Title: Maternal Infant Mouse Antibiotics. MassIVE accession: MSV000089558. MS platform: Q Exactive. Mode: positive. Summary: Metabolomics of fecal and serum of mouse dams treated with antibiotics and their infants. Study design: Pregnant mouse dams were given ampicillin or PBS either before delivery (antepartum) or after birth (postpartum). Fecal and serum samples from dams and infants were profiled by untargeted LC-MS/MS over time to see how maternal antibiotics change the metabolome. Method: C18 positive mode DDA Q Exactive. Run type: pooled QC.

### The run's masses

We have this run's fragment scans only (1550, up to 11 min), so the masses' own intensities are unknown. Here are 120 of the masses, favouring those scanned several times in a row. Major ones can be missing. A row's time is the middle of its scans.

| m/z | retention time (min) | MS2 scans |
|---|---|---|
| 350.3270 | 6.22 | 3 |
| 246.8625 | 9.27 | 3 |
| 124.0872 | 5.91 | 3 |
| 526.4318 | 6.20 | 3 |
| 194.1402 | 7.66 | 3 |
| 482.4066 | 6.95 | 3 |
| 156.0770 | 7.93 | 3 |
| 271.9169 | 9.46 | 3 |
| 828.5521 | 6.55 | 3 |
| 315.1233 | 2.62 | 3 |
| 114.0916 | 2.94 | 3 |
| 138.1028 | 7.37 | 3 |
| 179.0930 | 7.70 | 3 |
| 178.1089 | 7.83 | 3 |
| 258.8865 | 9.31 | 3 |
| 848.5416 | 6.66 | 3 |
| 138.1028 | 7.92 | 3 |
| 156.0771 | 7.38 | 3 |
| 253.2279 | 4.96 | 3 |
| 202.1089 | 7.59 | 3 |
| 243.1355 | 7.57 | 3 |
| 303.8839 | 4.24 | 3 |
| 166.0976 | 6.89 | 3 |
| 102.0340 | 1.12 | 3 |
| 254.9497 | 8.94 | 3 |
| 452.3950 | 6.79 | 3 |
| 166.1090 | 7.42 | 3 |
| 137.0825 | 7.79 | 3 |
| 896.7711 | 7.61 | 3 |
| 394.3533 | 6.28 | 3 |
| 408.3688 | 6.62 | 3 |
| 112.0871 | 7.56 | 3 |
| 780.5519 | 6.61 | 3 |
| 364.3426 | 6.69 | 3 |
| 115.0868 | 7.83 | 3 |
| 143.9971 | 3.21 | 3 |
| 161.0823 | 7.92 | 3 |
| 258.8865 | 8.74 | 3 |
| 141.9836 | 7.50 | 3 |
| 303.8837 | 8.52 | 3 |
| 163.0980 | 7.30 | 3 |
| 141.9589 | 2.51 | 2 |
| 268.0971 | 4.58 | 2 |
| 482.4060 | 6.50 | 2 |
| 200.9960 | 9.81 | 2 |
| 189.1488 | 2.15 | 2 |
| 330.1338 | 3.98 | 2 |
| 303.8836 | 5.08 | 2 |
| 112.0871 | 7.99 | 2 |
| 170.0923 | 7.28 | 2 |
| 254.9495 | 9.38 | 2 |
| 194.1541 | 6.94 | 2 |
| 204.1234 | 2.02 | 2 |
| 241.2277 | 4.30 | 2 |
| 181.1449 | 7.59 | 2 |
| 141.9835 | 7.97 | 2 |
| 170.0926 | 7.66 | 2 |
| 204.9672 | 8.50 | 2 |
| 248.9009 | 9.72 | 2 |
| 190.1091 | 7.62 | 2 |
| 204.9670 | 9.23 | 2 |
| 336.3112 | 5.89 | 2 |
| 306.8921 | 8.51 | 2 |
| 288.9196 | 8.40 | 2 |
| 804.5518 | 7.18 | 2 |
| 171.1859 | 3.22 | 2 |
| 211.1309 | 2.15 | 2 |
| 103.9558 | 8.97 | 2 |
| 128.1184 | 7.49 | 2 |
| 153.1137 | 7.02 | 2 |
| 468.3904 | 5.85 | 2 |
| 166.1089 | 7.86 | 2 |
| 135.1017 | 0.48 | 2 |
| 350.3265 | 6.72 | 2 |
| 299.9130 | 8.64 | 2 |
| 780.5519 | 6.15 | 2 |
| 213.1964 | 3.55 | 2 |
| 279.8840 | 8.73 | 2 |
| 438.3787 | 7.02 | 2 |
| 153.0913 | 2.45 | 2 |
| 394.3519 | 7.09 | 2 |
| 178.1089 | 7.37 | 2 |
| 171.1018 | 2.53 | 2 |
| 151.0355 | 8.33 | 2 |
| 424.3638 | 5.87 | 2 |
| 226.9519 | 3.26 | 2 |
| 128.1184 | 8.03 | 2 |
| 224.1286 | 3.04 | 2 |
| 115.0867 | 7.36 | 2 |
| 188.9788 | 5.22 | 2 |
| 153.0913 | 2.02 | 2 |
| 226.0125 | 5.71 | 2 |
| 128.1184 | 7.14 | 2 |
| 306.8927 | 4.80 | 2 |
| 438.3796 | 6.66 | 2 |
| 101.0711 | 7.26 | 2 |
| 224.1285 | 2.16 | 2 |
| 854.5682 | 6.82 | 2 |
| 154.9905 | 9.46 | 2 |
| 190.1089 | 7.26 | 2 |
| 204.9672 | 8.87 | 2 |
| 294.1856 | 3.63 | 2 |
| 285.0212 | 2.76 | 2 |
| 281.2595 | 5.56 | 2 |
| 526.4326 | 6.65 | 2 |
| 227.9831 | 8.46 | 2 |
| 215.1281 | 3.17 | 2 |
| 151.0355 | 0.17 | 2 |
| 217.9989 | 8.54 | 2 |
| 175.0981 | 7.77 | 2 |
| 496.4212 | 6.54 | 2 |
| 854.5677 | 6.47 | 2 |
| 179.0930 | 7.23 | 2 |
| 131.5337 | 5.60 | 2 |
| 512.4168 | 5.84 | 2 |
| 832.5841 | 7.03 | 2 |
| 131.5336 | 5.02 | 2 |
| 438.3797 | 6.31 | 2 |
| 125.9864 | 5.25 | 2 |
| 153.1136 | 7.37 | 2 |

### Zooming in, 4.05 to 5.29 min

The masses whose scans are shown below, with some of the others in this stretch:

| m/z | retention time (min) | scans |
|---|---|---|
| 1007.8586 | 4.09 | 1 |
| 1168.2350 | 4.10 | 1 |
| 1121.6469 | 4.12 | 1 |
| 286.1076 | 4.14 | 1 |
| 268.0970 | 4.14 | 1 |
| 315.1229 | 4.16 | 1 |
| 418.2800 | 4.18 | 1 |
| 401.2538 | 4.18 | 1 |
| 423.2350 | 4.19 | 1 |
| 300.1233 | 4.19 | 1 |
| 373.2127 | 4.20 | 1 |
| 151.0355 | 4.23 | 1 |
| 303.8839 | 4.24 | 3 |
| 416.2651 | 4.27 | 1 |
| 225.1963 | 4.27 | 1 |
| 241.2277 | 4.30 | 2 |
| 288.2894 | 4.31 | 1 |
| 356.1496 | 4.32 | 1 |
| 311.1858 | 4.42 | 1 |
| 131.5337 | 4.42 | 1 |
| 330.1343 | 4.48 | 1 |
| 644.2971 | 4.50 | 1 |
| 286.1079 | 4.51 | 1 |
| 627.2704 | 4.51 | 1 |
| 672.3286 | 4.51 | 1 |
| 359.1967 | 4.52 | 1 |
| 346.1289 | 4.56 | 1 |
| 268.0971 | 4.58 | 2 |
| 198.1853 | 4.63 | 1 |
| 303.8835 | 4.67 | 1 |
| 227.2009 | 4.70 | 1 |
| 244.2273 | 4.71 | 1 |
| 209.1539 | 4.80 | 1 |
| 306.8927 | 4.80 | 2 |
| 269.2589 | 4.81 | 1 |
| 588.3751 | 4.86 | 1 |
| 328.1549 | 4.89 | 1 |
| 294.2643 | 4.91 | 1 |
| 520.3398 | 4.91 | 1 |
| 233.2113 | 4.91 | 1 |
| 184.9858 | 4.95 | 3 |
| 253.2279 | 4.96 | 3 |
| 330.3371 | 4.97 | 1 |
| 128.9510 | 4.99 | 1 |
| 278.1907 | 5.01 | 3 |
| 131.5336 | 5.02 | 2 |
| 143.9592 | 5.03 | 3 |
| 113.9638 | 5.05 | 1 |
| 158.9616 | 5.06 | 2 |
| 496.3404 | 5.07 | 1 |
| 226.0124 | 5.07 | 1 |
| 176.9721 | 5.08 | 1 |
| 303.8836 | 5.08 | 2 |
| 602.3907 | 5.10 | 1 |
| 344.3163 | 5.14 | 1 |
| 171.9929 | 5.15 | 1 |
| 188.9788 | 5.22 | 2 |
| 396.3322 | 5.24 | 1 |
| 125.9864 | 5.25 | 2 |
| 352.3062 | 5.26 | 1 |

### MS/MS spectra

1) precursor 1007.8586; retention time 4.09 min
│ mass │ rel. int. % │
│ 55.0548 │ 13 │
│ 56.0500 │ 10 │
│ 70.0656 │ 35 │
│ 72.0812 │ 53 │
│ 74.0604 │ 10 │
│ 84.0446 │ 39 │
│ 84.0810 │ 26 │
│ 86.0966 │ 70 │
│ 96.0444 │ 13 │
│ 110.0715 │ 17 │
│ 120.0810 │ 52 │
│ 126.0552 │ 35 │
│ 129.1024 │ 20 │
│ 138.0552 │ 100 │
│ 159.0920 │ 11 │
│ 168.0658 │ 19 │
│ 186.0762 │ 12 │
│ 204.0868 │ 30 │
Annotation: Low-mass fragments fit 138.0552 C7H8NO2+, 120.0810 C8H10N+, 86.0966 C5H12N+, 84.0446 C4H6NO+, 72.0812 C4H10N+. Possible markers: 120.0810 (phenylalanine immonium), 86.0966 (leucine or isoleucine immonium), 84.0446 (glutamate or glutamine fragment).

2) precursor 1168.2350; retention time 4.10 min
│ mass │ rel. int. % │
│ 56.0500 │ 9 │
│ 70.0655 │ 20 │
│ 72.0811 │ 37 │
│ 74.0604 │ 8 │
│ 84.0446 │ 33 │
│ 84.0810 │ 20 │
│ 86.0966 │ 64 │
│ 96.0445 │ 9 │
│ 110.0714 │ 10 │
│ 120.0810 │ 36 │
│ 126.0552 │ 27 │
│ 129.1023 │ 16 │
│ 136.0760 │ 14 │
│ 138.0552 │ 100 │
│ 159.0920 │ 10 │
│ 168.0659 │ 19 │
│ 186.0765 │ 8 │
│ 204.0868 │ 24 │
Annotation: Low-mass fragments fit 138.0552 C7H8NO2+, 120.0810 C8H10N+, 86.0966 C5H12N+, 84.0446 C4H6NO+, 72.0811 C4H10N+. Possible markers: 120.0810 (phenylalanine immonium), 86.0966 (leucine or isoleucine immonium), 84.0446 (glutamate or glutamine fragment).

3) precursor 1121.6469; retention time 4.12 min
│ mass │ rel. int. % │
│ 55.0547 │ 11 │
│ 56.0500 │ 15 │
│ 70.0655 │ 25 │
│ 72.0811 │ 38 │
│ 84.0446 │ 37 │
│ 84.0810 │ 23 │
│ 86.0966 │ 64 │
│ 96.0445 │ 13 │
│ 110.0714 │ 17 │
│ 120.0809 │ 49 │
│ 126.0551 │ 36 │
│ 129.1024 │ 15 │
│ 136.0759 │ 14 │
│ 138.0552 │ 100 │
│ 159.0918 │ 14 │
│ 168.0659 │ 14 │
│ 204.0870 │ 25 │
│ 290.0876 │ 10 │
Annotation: Low-mass fragments fit 138.0552 C7H8NO2+, 120.0809 C8H10N+, 86.0966 C5H12N+, 84.0446 C4H6NO+, 72.0811 C4H10N+. Possible markers: 120.0809 (phenylalanine immonium), 86.0966 (leucine or isoleucine immonium), 84.0446 (glutamate or glutamine fragment).

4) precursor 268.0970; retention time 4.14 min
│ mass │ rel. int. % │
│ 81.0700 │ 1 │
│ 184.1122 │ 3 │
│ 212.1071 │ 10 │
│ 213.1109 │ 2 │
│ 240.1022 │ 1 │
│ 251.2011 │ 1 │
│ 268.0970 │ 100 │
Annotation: Composition C16H14NO3+; not identified further. Likely class: Coumarins and derivatives.

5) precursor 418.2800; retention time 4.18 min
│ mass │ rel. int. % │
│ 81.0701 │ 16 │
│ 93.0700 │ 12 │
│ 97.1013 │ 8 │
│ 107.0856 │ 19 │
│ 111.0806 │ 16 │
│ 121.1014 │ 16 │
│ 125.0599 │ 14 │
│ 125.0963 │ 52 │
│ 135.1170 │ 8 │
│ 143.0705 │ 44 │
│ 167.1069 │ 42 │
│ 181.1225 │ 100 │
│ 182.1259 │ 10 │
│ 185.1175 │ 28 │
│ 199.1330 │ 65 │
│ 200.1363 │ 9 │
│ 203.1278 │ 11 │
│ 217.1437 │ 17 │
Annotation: C21H40NO7+; most likely C21H36O7 as [M+NH4]+. No structure assigned. Likely class: Carboxylic acids and derivatives.
Chance of each structure for C21H36O7 [M+NH4]+:
  Bonactin, CCC(O)CC1CCC(C(C)C(=O)OC(C)CC2CCC(C(C)C(=O)O)O2)O1, p=25%
  homononactyl nonactate, CCC(CC1CCC(C(C)C(=O)O)O1)OC(=O)C(C)C1CCC(CC(C)O)O1, p=8%
  Feigrisolide C, CCC(O)CC1CCC(O)C(C)C(=O)OC(C)CC2CCC(O2)C(C)C(=O)O1, p=7%
  other, p=60%

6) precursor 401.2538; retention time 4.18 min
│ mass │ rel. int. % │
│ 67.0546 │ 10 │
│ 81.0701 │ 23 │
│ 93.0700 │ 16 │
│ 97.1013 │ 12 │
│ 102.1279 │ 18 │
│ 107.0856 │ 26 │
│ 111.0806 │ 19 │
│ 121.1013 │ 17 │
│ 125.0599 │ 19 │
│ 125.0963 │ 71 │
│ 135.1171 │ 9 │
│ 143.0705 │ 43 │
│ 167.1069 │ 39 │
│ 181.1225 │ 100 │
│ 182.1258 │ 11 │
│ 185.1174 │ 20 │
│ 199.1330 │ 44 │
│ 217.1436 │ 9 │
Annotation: Comes out with scan 5, and together they fit one molecule, C21H36O7, as [M+NH4]+ there and [M+H]+ here. The ion is then C21H37O7+.
Chance of each structure for C21H36O7 [M+H]+:
  Bonactin, CCC(O)CC1CCC(C(C)C(=O)OC(C)CC2CCC(C(C)C(=O)O)O2)O1, p=47%
  Feigrisolide C, CCC(O)CC1CCC(O)C(C)C(=O)OC(C)CC2CCC(O2)C(C)C(=O)O1, p=16%
  homononactyl nonactate, CCC(CC1CCC(C(C)C(=O)O)O1)OC(=O)C(C)C1CCC(CC(C)O)O1, p=11%
  other, p=26%

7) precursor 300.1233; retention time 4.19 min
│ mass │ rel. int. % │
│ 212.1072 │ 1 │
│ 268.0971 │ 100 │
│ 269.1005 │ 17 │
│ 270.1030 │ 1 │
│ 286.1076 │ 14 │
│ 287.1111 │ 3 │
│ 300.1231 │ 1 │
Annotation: C17H18NO4+; most likely C17H17NO4 as [M+H]+. No structure assigned. Likely class: Coumarins and derivatives.
Chance of each structure for C17H17NO4 [M+H]+:
  COC(=O)c1cc2cc3c4c(c2oc1=O)CCCN4CCC3 (in silico), p=20%
  other, p=80%

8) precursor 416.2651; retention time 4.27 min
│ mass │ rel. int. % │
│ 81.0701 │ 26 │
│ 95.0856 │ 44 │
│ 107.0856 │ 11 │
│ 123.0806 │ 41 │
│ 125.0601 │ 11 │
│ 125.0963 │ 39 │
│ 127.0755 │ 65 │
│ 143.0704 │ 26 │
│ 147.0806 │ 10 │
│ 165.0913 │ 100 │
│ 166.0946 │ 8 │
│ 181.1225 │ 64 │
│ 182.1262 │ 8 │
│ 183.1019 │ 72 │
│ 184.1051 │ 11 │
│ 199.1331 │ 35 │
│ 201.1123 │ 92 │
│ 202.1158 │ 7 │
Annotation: C21H34O7, seen as [M+NH4]+. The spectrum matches 2-[5-[2-[2-[5-(2-oxopropyl)oxolan-2-yl]propanoyloxy]butyl]oxolan-2-yl]propanoic acid, CCC(CC1CCC(C(C)C(=O)O)O1)OC(=O)C(C)C1CCC(CC(C)=O)O1 (MSI level 2). Belongs to Carboxylic acids and derivatives.

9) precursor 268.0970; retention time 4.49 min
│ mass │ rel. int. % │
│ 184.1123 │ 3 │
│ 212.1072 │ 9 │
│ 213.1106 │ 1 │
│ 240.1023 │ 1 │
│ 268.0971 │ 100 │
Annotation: Composition C16H14NO3+; not identified further. Likely class: Coumarins and derivatives.

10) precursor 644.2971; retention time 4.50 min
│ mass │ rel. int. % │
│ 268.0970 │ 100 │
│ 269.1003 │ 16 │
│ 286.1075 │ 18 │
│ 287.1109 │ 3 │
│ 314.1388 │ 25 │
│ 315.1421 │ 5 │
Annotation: Tentatively Coumarin 314, CCOC(=O)c1cc2cc3c4c(c2oc1=O)CCCN4CCC3 (C18H19NO4, [2M+NH4]+). This ion alone may not settle the call.

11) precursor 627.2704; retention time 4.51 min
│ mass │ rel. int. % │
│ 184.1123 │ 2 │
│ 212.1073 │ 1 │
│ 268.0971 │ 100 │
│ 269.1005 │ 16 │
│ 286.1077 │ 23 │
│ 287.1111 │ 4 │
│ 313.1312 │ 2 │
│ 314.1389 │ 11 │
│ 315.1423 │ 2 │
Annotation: Appears at about the same time as scan 10, and together they fit one molecule, C18H19NO4, as [2M+NH4]+ there and [2M+H]+ here. So this ion is probably C36H39N2O8+.

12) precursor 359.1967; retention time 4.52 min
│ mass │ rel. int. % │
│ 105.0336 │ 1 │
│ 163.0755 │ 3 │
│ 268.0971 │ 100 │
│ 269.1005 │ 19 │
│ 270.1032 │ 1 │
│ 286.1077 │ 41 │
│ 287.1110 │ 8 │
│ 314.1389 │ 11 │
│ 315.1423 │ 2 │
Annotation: Losses from the precursor: C2H7N to 314.1389. Ion formula probably C20H27N2O4+. Much of the strong signal is not assigned to this ion.

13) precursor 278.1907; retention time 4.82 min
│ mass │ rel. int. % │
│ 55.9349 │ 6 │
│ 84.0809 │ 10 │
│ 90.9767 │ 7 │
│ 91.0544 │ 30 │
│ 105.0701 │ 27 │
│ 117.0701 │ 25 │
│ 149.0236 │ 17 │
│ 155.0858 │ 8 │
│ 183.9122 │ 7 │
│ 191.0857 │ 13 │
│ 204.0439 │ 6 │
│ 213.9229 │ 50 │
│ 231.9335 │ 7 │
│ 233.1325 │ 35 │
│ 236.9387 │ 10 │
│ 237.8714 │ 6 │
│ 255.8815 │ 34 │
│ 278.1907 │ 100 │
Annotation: Losses from the precursor: C2H7N to 233.1325. Composition C20H24N+; not identified further. Likely class: Dibenzocycloheptenes.

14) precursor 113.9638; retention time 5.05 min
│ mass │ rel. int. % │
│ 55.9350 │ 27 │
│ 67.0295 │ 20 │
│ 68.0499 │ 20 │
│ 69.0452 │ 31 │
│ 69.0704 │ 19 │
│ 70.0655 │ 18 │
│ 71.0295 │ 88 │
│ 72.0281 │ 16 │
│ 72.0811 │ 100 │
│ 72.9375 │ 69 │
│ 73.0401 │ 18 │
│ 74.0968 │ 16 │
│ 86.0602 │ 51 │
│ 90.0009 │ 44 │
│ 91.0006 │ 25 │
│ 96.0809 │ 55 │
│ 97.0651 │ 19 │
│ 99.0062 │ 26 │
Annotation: Unknown.

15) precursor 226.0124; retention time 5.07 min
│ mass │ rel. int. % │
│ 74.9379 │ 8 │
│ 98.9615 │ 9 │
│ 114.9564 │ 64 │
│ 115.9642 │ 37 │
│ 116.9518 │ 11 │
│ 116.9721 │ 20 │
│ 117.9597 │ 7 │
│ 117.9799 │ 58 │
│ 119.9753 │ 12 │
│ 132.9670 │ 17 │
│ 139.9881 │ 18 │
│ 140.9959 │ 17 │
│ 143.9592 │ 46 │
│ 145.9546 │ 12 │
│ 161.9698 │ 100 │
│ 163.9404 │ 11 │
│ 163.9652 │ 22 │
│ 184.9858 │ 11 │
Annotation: Reads as inorganic or metal-containing ion.

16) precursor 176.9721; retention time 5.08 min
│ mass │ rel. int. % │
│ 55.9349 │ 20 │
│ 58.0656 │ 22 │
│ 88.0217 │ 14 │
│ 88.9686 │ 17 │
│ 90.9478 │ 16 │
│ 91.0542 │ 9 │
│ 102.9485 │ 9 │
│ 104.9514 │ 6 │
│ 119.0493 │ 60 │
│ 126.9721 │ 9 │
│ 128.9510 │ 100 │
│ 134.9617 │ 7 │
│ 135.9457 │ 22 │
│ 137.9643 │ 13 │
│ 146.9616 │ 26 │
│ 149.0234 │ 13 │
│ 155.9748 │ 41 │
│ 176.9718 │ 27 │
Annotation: Reads as inorganic or metal-containing ion.

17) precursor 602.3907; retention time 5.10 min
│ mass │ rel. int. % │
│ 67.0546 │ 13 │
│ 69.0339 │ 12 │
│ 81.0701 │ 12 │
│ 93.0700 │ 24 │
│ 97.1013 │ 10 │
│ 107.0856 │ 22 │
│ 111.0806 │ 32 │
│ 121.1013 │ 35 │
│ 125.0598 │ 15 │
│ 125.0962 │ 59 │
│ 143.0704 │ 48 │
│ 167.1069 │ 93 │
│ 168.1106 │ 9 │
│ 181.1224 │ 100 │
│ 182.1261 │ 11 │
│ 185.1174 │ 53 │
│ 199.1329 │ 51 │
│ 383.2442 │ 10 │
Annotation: Tentatively CCC(O)CC1CCC(C(C)C(=O)OC(C)CC2CCC(C(C)C(=O)OC(C)CC3CCC(C(C)C(=O)O)O3)O2)O1 or a related isomer (C31H52O10, [M+NH4]+). Likely class: Carboxylic acids and derivatives.
Chance of each structure for C31H52O10 [M+NH4]+:
  CCC(O)CC1CCC(C(C)C(=O)OC(C)CC2CCC(C(C)C(=O)OC(C)CC3CCC(C(C)C(=O)O)O3)O2)O1, p=21%
  other, p=79%

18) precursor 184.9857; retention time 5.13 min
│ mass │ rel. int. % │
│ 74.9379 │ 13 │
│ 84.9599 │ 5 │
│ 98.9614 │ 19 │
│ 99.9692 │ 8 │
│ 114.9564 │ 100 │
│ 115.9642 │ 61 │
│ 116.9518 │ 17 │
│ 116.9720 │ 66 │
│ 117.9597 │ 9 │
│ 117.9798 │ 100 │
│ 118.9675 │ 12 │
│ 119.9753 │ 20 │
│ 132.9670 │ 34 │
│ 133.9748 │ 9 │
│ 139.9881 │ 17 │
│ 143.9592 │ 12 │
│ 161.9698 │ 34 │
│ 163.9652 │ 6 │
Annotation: Reads as inorganic or metal-containing ion.

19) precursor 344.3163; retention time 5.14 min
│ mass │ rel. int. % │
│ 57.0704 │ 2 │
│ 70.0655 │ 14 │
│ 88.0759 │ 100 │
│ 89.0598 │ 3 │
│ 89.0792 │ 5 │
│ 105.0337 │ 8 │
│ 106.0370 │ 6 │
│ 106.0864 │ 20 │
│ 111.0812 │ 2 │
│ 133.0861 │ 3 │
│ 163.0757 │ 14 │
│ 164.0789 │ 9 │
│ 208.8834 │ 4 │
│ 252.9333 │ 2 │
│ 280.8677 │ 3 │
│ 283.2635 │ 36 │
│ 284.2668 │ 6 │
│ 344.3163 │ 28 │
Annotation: Tentatively N,N-bis(2-hydroxyethyl)hexadecanamide, CCCCCCCCCCCCCCCC(=O)N(CCO)CCO or a related isomer (C20H41NO3, [M+H]+). Likely class: Fatty Acyls.

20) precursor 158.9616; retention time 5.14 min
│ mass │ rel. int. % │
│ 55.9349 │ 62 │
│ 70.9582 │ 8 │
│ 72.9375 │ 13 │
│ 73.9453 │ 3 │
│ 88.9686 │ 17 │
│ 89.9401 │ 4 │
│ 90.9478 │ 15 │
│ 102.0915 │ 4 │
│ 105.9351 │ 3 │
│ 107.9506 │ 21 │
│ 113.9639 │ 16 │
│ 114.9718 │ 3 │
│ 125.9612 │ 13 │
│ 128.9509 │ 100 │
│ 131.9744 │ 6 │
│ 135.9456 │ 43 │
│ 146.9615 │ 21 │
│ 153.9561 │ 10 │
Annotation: Reads as salt cluster ion.

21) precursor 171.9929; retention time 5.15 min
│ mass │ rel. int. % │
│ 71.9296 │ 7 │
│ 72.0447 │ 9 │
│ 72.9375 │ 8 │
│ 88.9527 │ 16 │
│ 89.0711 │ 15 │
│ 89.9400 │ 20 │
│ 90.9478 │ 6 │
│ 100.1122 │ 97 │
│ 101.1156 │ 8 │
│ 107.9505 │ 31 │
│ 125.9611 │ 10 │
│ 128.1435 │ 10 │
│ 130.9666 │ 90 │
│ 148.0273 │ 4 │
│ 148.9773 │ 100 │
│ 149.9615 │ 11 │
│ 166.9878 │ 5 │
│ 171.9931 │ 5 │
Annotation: Reads as inorganic or metal-containing ion.

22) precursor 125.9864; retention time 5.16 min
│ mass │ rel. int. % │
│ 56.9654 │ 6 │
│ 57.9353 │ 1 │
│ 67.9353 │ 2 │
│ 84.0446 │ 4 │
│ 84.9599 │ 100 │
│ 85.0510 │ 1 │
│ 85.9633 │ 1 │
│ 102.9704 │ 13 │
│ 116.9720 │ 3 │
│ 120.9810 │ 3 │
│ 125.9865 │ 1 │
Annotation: Reads as calcium adduct ion (CaC3H4NO2+).

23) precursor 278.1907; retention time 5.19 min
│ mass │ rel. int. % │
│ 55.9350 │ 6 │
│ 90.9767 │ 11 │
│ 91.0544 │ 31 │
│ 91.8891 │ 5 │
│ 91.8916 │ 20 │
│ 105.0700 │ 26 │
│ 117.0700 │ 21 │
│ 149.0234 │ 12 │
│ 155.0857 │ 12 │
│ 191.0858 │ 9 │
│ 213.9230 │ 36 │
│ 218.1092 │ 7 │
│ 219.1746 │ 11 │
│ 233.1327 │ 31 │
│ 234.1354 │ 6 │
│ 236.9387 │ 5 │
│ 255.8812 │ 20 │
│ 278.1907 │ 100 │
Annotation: Losses from the precursor: C2H7N to 233.1327. Composition C20H24N+; not identified further.

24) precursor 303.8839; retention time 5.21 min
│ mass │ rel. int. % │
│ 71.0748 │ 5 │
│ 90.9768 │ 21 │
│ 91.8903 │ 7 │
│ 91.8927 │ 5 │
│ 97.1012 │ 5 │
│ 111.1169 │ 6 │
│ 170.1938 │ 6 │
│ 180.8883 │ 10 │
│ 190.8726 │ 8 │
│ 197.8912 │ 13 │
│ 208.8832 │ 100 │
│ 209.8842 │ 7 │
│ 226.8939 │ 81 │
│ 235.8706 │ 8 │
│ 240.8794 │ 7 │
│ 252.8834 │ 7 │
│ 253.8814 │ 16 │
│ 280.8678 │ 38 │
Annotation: Reads as inorganic or metal-containing ion.

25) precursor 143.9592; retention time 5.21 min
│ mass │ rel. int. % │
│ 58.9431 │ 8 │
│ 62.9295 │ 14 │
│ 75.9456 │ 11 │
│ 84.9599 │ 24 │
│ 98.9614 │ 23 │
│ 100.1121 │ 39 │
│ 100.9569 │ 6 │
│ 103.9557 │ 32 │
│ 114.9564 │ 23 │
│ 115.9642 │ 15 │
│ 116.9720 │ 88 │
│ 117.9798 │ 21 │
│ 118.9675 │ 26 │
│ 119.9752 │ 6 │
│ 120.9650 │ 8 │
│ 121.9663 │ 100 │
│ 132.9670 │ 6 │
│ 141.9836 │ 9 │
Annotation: Reads as inorganic or metal-containing ion.

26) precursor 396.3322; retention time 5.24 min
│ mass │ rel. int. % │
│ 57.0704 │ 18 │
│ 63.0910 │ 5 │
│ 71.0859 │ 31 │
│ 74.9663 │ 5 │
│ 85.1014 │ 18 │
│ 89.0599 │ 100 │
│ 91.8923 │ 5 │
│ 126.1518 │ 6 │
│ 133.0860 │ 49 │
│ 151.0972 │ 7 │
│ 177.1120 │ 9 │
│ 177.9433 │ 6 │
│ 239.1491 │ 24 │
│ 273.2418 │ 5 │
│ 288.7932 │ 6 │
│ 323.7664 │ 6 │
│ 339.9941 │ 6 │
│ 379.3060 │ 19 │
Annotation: Losses from the precursor: NH3 to 379.3060. Tentatively 2-[2-[2-[2-(2-decoxyethoxy)ethoxy]ethoxy]ethoxy]ethanol, CCCCCCCCCCOCCOCCOCCOCCOCCO or a related isomer (C20H42O6, [M+NH4]+). Likely class: Organooxygen compounds.

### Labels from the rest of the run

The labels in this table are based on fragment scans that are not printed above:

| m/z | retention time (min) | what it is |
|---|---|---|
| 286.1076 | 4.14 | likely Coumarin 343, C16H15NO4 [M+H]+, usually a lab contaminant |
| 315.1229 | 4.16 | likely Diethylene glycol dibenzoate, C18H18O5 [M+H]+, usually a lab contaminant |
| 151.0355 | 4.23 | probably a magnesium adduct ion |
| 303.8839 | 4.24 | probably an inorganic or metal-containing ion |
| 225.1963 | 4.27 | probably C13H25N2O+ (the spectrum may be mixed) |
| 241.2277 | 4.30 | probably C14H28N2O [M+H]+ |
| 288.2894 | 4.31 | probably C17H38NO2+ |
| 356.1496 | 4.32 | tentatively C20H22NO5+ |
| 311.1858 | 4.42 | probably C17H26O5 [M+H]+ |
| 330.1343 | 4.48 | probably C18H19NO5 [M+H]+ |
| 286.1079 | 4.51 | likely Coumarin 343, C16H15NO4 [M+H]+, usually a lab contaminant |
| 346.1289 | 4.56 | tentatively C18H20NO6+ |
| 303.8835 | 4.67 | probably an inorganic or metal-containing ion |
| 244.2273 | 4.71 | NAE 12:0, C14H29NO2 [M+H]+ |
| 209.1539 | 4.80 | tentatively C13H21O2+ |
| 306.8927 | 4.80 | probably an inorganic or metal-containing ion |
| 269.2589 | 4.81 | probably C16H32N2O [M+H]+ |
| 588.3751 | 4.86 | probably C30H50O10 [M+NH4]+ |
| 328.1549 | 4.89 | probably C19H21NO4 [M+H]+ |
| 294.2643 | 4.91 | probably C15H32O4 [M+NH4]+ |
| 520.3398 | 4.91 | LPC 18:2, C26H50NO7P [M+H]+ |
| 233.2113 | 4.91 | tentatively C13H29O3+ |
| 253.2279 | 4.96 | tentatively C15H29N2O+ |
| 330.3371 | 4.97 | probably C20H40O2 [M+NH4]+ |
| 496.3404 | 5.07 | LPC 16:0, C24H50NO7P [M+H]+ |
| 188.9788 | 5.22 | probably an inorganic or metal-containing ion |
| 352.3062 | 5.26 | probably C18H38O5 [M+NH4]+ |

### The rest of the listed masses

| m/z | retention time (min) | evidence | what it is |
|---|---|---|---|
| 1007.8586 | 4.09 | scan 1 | unlabelled |
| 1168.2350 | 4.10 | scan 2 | unlabelled |
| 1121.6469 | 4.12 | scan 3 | unlabelled |
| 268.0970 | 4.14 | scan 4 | C16H14NO3+ |
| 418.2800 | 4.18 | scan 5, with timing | probably [M+NH4]+ of the molecule that gives 401.2538 (C21H36O7) |
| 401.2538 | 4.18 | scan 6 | probably C21H36O7 [M+H]+ |
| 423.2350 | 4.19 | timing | probably [M+Na]+ of the molecule that gives 401.2538 (C21H36O7) |
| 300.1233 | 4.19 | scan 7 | probably C17H17NO4 [M+H]+ |
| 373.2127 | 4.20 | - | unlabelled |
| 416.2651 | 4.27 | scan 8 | putatively 2-[5-[2-[2-[5-(2-oxopropyl)oxolan-2-yl]propanoyloxy]butyl]oxolan-2-yl]propanoic acid, C21H34O7 [M+NH4]+ |
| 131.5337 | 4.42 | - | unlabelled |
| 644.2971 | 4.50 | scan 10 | tentatively Coumarin 314, C18H19NO4 [2M+NH4]+, usually a lab contaminant |
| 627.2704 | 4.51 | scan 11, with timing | probably [2M+H]+ of the molecule that gives 644.2971 (tentatively Coumarin 314), usually a lab contaminant |
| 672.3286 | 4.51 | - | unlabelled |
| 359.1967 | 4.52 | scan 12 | tentatively C20H27N2O4+ (the spectrum may be mixed) |
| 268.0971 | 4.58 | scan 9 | C16H14NO3+ |
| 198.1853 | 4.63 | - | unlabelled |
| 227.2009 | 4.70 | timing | probably [M+H-NH3]+ of the molecule that gives 244.2273 (NAE 12:0) |
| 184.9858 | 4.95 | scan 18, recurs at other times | probably an inorganic or metal-containing ion (perhaps background, or a peak's tail) |
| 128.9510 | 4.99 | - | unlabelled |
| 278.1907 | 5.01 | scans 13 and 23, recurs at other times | C20H24N+ (perhaps background, or a peak's tail) |
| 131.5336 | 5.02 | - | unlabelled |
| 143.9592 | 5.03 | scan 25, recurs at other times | probably an inorganic or metal-containing ion (perhaps background, or a peak's tail) |
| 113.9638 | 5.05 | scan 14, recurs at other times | unlabelled (perhaps background, or a peak's tail) |
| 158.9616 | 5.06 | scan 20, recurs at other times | probably a salt cluster ion (perhaps background, or a peak's tail) |
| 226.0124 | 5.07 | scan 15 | probably an inorganic or metal-containing ion |
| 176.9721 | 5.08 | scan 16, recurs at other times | probably an inorganic or metal-containing ion (perhaps background, or a peak's tail) |
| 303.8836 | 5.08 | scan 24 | probably an inorganic or metal-containing ion |
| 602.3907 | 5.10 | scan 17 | tentatively CCC(O)CC1CCC(C(C)C(=O)OC(C)CC2CCC(C(C)C(=O)OC(C)CC3CCC(C(C)C(=O)O)O3)O2)O1 or an isomer, C31H52O10 [M+NH4]+ |
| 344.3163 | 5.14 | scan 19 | tentatively N,N-bis(2-hydroxyethyl)hexadecanamide or an isomer, C20H41NO3 [M+H]+, usually a lab contaminant |
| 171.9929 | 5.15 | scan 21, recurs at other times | probably an inorganic or metal-containing ion (perhaps background, or a peak's tail) |
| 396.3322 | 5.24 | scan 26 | tentatively 2-[2-[2-[2-(2-decoxyethoxy)ethoxy]ethoxy]ethoxy]ethanol or an isomer, C20H42O6 [M+NH4]+, usually a lab contaminant |
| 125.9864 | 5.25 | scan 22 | probably a calcium adduct ion |

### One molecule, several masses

- At 4.18 min, 3 masses probably come from one molecule, C21H36O7: 401.2538 [M+H]+, 423.2350 [M+Na]+ and 418.2800 [M+NH4]+.
- At 4.50 min, 2 masses probably come from one molecule, tentatively Coumarin 314 (C18H19NO4), usually a lab contaminant: 644.2971 [2M+NH4]+ and 627.2704 [2M+H]+.
- At 4.71 min, 2 masses probably come from one molecule, NAE 12:0 (C14H29NO2): 244.2273 [M+H]+ and 227.2009 [M+H-NH3]+.